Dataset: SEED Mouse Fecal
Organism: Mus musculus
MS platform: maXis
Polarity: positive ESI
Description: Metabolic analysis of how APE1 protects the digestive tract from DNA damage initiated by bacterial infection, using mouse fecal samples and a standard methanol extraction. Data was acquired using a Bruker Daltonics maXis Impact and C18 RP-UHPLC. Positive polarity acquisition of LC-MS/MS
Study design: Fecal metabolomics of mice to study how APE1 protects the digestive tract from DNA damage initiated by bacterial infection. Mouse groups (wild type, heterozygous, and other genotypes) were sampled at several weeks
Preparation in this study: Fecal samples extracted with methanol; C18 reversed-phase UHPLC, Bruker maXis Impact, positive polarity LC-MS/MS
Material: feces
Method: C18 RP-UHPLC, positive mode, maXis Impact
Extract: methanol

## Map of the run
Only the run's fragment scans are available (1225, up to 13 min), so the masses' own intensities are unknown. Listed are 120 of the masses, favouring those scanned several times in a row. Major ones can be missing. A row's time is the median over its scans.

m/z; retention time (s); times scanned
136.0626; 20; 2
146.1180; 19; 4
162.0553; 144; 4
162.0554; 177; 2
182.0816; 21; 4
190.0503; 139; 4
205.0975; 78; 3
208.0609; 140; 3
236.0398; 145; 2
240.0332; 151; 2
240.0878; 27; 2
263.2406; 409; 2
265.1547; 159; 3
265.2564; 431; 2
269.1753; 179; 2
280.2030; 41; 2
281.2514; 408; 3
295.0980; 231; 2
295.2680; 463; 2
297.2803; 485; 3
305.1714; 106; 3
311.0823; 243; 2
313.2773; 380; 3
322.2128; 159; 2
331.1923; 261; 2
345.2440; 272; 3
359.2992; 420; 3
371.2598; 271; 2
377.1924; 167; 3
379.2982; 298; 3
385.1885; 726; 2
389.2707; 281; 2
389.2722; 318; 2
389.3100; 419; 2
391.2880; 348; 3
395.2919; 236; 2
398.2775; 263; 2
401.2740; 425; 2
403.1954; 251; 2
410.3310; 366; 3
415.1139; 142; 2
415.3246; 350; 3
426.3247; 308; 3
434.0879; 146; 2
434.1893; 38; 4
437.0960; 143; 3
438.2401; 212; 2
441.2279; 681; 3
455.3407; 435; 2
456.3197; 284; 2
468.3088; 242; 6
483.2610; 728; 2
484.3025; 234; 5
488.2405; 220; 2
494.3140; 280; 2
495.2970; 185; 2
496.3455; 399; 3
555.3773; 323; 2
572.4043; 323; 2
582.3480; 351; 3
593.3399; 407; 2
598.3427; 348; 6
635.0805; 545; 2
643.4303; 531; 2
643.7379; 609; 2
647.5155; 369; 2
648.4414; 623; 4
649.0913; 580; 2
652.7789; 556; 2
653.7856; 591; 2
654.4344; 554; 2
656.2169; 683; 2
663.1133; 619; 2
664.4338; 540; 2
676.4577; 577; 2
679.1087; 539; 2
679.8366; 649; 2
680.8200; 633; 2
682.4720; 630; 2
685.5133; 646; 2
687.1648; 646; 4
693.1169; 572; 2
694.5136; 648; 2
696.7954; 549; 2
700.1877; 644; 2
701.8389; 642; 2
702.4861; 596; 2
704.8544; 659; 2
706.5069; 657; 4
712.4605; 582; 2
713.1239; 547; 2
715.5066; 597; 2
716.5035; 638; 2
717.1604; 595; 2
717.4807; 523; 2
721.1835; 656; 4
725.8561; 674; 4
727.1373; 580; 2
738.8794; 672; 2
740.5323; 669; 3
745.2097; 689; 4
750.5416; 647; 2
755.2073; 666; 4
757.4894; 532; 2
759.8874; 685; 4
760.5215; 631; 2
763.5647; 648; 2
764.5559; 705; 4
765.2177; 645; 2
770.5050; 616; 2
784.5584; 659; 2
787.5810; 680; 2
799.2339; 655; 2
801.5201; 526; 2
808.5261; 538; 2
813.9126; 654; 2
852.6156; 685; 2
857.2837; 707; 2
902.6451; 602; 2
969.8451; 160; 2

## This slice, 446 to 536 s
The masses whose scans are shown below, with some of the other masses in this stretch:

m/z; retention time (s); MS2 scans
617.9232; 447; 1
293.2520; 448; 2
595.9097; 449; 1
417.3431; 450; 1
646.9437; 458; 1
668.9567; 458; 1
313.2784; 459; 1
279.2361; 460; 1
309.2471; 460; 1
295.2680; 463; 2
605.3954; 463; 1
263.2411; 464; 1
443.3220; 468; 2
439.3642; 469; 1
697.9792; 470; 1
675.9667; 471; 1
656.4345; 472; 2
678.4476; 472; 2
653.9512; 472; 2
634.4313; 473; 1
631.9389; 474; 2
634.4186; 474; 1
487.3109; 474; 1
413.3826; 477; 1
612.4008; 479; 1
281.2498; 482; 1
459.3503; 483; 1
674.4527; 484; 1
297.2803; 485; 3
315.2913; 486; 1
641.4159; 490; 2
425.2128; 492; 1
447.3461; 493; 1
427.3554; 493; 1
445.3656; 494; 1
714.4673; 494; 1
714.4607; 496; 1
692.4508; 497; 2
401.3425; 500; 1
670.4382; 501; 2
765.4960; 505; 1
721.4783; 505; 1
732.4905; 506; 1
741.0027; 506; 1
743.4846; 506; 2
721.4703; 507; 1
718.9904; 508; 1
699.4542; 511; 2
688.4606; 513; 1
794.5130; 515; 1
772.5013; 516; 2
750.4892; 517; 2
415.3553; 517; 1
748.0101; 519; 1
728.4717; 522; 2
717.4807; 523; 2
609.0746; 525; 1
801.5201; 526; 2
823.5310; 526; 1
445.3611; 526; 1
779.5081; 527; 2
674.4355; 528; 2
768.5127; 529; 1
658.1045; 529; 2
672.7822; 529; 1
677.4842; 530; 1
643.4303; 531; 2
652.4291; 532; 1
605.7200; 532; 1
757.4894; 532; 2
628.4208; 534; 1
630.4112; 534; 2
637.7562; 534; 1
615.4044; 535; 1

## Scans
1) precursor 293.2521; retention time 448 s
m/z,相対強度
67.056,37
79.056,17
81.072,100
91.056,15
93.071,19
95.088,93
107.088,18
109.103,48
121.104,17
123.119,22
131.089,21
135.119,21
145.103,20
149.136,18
Tentatively the lipid FA 18:3 methyl ester (C19H32O2, [M+H]+). Confidence 0.83.
Fragment ions:
- 67.056: C5H7+
- 79.056: C6H7+
- 81.072: C6H9+
- 91.056: C7H7+
- 93.071: C7H9+
- 95.088: C7H11+
- 107.088: C8H11+
- 109.103: C8H13+
- 123.119: C9H15+
- 135.119: C10H15+
- 145.103: C11H13+

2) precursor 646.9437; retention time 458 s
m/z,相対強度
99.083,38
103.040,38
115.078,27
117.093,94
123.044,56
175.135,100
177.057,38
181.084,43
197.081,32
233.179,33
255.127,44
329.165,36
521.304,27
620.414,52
Low-mass fragments fit 115.078 C6H11O2+.

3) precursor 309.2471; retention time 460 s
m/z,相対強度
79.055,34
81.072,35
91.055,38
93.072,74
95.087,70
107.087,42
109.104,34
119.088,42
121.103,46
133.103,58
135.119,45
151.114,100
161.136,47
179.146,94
Ion formula C19H33O3+; adduct and structure open. Confidence 1.00.
Fragment ions:
- 79.055: C6H7+
- 81.072: C6H9+
- 91.055: C7H7+
- 93.072: C7H9+
- 95.087: C7H11+
- 107.087: C8H11+
- 109.104: C8H13+
- 119.088: C9H11+
- 121.103: C9H13+
- 133.103: C10H13+
- 135.119: C10H15+
- 151.114: C10H15O+
- 179.146: C12H19O+

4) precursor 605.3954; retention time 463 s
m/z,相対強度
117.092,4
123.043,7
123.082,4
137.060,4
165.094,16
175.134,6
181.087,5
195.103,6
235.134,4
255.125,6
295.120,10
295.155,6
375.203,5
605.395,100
Formula candidates: C32H61O6S2+ 0.10.

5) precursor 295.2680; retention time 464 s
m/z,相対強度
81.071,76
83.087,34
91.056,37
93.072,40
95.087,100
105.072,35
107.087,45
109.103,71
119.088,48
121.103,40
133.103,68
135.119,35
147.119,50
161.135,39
Tentative composition C19H35O2+. Confidence 0.90.
Fragment ions:
- 81.071: C6H9+
- 83.087: C6H11+
- 91.056: C7H7+
- 93.072: C7H9+
- 95.087: C7H11+
- 105.072: C8H9+
- 107.087: C8H11+
- 109.103: C8H13+
- 119.088: C9H11+
- 121.103: C9H13+
- 133.103: C10H13+
- 135.119: C10H15+
- 147.119: C11H15+
- 161.135: C12H17+

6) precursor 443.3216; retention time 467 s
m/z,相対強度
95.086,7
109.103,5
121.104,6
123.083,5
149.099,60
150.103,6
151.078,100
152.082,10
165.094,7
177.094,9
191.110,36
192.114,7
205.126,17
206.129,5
Tentatively CC(=CCCC1(C)CCc2c(C)c(O)cc(C)c2O1)CCC=C(C)CCCC(C)C(=O)O or a related isomer (C28H42O4, [M+H]+). Confidence 0.52.
Fragment ions:
- 95.086: C7H11+
- 109.103: C8H13+
- 123.083: C8H11O+
- 149.099: C10H13O+
- 151.078: C9H11O2+
- 177.094: C11H13O2+
- 191.110: C12H15O2+
Possible structures for C28H42O4 [M+H]+ (probability):
- CC(=CCCC1(C)CCc2c(C)c(O)cc(C)c2O1)CCC=C(C)CCCC(C)C(=O)O 8%
- COc1cc(C)c2c(c1)CCC(C)(CCC=C(C)CCC=C(C)CCCC(C)C(=O)O)O2 8%
- CC(=CCCC1(C)CCc2cc(O)c(C)c(C)c2O1)CCC=C(C)CCCC(C)C(=O)O (in silico) 7%
- COC(=O)C(C)CCCC(C)=CCCC(C)=CCCC1(C)CCc2cc(O)cc(C)c2O1 4%
- something else 73%

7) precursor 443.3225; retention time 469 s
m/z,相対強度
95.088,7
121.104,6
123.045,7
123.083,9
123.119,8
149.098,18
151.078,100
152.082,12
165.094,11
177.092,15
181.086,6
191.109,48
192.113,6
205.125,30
Tentatively CC(=CCCC1(C)CCc2c(C)c(O)cc(C)c2O1)CCC=C(C)CCCC(C)C(=O)O or a related isomer (C28H42O4, [M+H]+). Confidence 0.52.
Fragment ions:
- 95.088: C7H11+
- 123.045: C7H7O2+
- 123.083: C8H11O+
- 123.119: C9H15+
- 149.098: C10H13O+
- 151.078: C9H11O2+
- 165.094: C10H13O2+
- 177.092: C11H13O2+
- 181.086: C10H13O3+
- 191.109: C12H15O2+
- 205.125: C13H17O2+
Possible structures for C28H42O4 [M+H]+ (probability):
- CC(=CCCC1(C)CCc2c(C)c(O)cc(C)c2O1)CCC=C(C)CCCC(C)C(=O)O 8%
- COc1cc(C)c2c(c1)CCC(C)(CCC=C(C)CCC=C(C)CCCC(C)C(=O)O)O2 8%
- CC(=CCCC1(C)CCc2cc(O)c(C)c(C)c2O1)CCC=C(C)CCCC(C)C(=O)O (in silico) 7%
- COC(=O)C(C)CCCC(C)=CCCC(C)=CCCC1(C)CCc2cc(O)cc(C)c2O1 4%
- something else 73%

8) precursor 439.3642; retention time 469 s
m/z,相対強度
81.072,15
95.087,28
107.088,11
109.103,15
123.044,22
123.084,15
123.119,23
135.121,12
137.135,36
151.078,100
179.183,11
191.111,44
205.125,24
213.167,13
Tentative composition C30H47O2+. This scan alone may not settle the call. Confidence 0.74.
Fragment ions:
- 81.072: C6H9+
- 95.087: C7H11+
- 109.103: C8H13+
- 123.044: C7H7O2+
- 123.119: C9H15+
- 137.135: C10H17+
- 151.078: C9H11O2+
- 179.183: C13H23+
- 205.125: C13H17O2+
- 213.167: C16H21+

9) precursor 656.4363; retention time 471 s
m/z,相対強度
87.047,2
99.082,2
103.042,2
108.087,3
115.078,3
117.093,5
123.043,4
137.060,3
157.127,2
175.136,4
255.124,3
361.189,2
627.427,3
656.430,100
Low-mass fragments fit 115.078 C6H11O2+.

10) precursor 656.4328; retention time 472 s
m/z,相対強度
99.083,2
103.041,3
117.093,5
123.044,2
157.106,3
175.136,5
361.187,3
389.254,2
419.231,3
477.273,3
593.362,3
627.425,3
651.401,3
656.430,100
Low-mass fragments fit 99.083 C6H11O+.

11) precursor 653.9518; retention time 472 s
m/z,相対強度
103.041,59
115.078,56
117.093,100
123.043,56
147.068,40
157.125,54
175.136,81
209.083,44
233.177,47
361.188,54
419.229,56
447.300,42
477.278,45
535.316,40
Low-mass fragments fit 157.125 C9H17O2+, 117.093 C6H13O2+, 115.078 C6H11O2+.

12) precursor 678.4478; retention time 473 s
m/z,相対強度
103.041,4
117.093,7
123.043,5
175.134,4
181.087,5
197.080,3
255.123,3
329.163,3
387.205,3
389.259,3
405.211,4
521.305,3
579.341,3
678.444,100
Low-mass fragments fit 117.093 C6H13O2+.

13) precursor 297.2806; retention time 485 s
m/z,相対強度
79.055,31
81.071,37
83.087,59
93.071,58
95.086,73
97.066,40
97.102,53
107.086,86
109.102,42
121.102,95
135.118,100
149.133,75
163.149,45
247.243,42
C19H37O2+; most likely C19H36O2 as [M+H]+. No structure assigned. Confidence 0.83. Class: Fatty Acyls.
Fragment ions:
- 79.055: C6H7+
- 81.071: C6H9+
- 83.087: C6H11+
- 93.071: C7H9+
- 95.086: C7H11+
- 97.066: C6H9O+
- 97.102: C7H13+
- 107.086: C8H11+
- 109.102: C8H13+
- 121.102: C9H13+
- 135.118: C10H15+
- 149.133: C11H17+
- 163.149: C12H19+
- 247.243: C18H31+

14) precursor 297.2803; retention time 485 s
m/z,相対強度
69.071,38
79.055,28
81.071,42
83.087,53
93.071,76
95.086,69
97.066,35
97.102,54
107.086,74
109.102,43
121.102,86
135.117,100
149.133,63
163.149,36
C19H37O2+; most likely C19H36O2 as [M+H]+. No structure assigned. Confidence 0.83.
Fragment ions:
- 69.071: C5H9+
- 79.055: C6H7+
- 81.071: C6H9+
- 83.087: C6H11+
- 93.071: C7H9+
- 95.086: C7H11+
- 97.066: C6H9O+
- 97.102: C7H13+
- 107.086: C8H11+
- 109.102: C8H13+
- 121.102: C9H13+
- 135.117: C10H15+
- 149.133: C11H17+
- 163.149: C12H19+

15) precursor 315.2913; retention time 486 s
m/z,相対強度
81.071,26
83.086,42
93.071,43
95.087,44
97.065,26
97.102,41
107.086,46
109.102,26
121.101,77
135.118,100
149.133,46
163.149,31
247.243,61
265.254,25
C19H39O3+; most likely C19H38O3 as [M+H]+. No structure assigned. Confidence 0.99. Class: Fatty Acyls.
Fragment ions:
- 81.071: C6H9+
- 83.086: C6H11+
- 93.071: C7H9+
- 95.087: C7H11+
- 97.065: C6H9O+
- 97.102: C7H13+
- 107.086: C8H11+
- 109.102: C8H13+
- 121.101: C9H13+
- 135.118: C10H15+
- 149.133: C11H17+
- 163.149: C12H19+
- 247.243: C18H31+
- 265.254: C18H33O+

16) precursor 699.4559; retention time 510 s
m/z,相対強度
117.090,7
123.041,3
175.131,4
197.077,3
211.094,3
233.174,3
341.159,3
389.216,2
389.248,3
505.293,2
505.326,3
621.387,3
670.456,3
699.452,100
Unassigned.

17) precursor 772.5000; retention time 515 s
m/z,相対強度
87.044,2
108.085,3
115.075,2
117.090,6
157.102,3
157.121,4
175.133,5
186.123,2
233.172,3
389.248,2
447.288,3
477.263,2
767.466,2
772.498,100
Low-mass fragments fit 87.044 C4H7O2+.

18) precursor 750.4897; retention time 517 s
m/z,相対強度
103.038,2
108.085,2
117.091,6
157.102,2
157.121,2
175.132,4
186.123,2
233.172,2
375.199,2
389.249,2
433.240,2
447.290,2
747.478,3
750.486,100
Low-mass fragments fit 103.038 C4H7O3+.

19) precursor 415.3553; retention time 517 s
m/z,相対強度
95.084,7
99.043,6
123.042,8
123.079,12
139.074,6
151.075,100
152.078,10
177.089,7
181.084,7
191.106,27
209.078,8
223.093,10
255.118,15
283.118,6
Tentative composition C28H47O2+. This scan alone may not settle the call. Confidence 0.72.
Fragment ions:
- 99.043: C5H7O2+
- 151.075: C9H11O2+
- 191.106: C12H15O2+
Possible structures for C28H46O2 [M+H]+ (probability):
- CC(C)=CCCC(C)CCCC(C)CCCC1(C)CCc2cc(O)c(C)c(C)c2O1 18%
- CC(C)=CCCC(C)CCCC(C)CCCC1(C)CCc2c(C)c(O)cc(C)c2O1 8%
- something else 74%

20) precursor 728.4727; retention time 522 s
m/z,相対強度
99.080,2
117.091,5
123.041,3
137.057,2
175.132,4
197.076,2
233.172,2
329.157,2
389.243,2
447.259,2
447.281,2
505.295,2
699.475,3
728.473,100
Not annotated.

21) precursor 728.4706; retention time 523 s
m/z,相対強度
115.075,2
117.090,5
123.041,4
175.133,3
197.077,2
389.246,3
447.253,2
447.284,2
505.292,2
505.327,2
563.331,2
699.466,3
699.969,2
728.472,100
No confident match or formula.

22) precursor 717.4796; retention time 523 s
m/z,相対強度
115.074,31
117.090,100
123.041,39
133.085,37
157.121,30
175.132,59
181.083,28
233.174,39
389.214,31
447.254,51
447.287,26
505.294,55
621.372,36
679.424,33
No confident match or formula.

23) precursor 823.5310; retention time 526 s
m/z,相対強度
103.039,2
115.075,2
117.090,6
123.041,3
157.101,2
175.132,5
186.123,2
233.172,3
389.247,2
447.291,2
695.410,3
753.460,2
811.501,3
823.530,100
Low-mass fragments fit 103.039 C4H7O3+.

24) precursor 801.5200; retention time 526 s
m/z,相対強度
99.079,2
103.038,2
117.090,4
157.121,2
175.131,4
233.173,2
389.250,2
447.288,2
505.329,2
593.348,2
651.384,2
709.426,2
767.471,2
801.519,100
Low-mass fragments fit 103.038 C4H7O3+.

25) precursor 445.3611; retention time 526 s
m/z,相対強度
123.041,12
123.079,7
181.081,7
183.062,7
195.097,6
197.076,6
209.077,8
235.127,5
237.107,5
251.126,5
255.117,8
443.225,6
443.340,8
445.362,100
Unassigned.

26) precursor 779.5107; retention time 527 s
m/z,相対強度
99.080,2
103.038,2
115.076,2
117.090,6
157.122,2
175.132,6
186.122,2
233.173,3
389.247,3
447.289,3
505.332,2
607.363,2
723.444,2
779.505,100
Precursor loses C4H8 to 723.444. Low-mass fragments fit 103.038 C4H7O3+.

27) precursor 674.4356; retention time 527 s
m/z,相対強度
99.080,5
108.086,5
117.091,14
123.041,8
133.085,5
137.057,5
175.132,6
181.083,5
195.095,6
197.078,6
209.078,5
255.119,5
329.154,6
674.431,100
No confident match or formula.

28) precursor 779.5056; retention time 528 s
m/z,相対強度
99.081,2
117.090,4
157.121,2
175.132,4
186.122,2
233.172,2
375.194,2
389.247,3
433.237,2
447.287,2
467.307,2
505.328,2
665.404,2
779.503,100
Unassigned.

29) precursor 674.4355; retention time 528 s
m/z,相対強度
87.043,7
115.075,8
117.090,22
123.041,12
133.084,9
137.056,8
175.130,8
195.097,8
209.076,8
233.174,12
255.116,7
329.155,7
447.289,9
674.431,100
Low-mass fragments fit 87.043 C4H7O2+.

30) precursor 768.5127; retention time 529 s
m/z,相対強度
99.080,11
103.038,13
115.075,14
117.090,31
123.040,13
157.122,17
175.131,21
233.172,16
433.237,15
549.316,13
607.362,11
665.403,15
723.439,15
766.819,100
Low-mass fragments fit 103.038 C4H7O3+.

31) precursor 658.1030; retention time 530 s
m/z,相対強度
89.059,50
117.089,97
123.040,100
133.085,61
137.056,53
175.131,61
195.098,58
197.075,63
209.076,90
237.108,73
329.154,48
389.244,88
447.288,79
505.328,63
Low-mass fragments fit 89.059 C4H9O2+. Possible markers: 89.059 (polyethylene glycol unit).

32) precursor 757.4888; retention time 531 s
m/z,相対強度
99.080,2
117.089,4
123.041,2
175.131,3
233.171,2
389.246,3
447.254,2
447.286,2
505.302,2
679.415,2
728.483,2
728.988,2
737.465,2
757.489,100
Not annotated.

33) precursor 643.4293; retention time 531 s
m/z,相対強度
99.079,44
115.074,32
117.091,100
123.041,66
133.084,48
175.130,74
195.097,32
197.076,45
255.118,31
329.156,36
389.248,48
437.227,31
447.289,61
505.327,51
Unassigned.

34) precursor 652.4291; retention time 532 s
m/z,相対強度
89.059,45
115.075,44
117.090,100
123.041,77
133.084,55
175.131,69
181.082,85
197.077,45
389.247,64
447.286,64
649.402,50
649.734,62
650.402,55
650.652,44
Tentative composition C32H62NO12+. The call may need more than this one scan.

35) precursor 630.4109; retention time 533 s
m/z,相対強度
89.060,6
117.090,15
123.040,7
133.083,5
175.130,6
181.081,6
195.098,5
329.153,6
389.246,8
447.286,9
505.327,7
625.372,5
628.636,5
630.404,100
Low-mass fragments fit 89.060 C4H9O2+. Possible markers: 89.060 (polyethylene glycol unit).

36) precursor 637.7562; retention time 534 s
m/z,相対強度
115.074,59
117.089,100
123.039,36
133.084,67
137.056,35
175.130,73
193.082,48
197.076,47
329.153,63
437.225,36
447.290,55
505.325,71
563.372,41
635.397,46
Unassigned.

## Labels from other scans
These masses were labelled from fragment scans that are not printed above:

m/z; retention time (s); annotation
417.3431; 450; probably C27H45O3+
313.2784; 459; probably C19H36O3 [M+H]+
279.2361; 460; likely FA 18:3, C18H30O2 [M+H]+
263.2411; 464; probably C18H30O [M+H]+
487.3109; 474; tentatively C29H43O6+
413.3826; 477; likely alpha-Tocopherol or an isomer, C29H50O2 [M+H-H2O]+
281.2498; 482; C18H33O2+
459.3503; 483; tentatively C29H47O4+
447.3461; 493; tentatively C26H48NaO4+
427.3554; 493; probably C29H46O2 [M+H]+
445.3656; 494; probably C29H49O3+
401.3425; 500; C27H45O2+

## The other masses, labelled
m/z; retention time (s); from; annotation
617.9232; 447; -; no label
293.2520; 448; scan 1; tentatively FA 18:3 methyl ester, C19H32O2 [M+H]+
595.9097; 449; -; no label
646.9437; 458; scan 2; no label
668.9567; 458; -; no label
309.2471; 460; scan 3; C19H33O3+
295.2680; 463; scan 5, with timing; probably [M+H-H2O]+ of the molecule that gives 313.2784 (C19H36O3)
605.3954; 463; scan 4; no label
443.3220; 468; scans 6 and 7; tentatively CC(=CCCC1(C)CCc2c(C)c(O)cc(C)c2O1)CCC=C(C)CCCC(C)C(=O)O or an isomer, C28H42O4 [M+H]+
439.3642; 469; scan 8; tentatively C30H47O2+
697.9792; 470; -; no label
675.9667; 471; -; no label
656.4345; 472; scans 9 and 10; no label
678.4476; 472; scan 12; no label
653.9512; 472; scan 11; no label
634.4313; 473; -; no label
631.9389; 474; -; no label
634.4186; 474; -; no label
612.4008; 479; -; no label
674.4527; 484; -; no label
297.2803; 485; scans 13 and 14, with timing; probably [M+H-H2O]+ of the molecule that gives 315.2913 (C19H38O3)
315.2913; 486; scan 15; probably C19H38O3 [M+H]+
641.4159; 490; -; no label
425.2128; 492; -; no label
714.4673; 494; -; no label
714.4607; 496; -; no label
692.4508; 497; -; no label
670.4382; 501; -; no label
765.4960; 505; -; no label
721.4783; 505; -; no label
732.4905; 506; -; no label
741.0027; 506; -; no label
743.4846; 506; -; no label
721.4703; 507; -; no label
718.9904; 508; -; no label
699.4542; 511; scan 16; no label
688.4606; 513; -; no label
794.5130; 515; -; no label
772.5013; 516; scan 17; no label
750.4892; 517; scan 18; no label
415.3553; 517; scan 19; tentatively C28H47O2+
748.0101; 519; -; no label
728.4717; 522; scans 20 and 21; no label
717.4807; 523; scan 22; no label
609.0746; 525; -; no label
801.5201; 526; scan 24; no label
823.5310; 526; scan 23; no label
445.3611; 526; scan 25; no label
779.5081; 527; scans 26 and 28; no label
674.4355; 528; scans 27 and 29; no label
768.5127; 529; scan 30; no label
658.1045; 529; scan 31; no label
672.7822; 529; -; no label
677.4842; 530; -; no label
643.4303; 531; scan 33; no label
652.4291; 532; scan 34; tentatively C32H62NO12+
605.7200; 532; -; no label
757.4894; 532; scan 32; no label
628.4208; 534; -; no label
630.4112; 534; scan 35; no label
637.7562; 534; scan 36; no label
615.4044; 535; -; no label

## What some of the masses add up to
- At 459 s, 2 masses probably come from one molecule, C19H36O3: 313.2784 [M+H]+ and 295.2680 [M+H-H2O]+.
- At 486 s, 2 masses probably come from one molecule, C19H38O3: 315.2913 [M+H]+ and 297.2803 [M+H-H2O]+.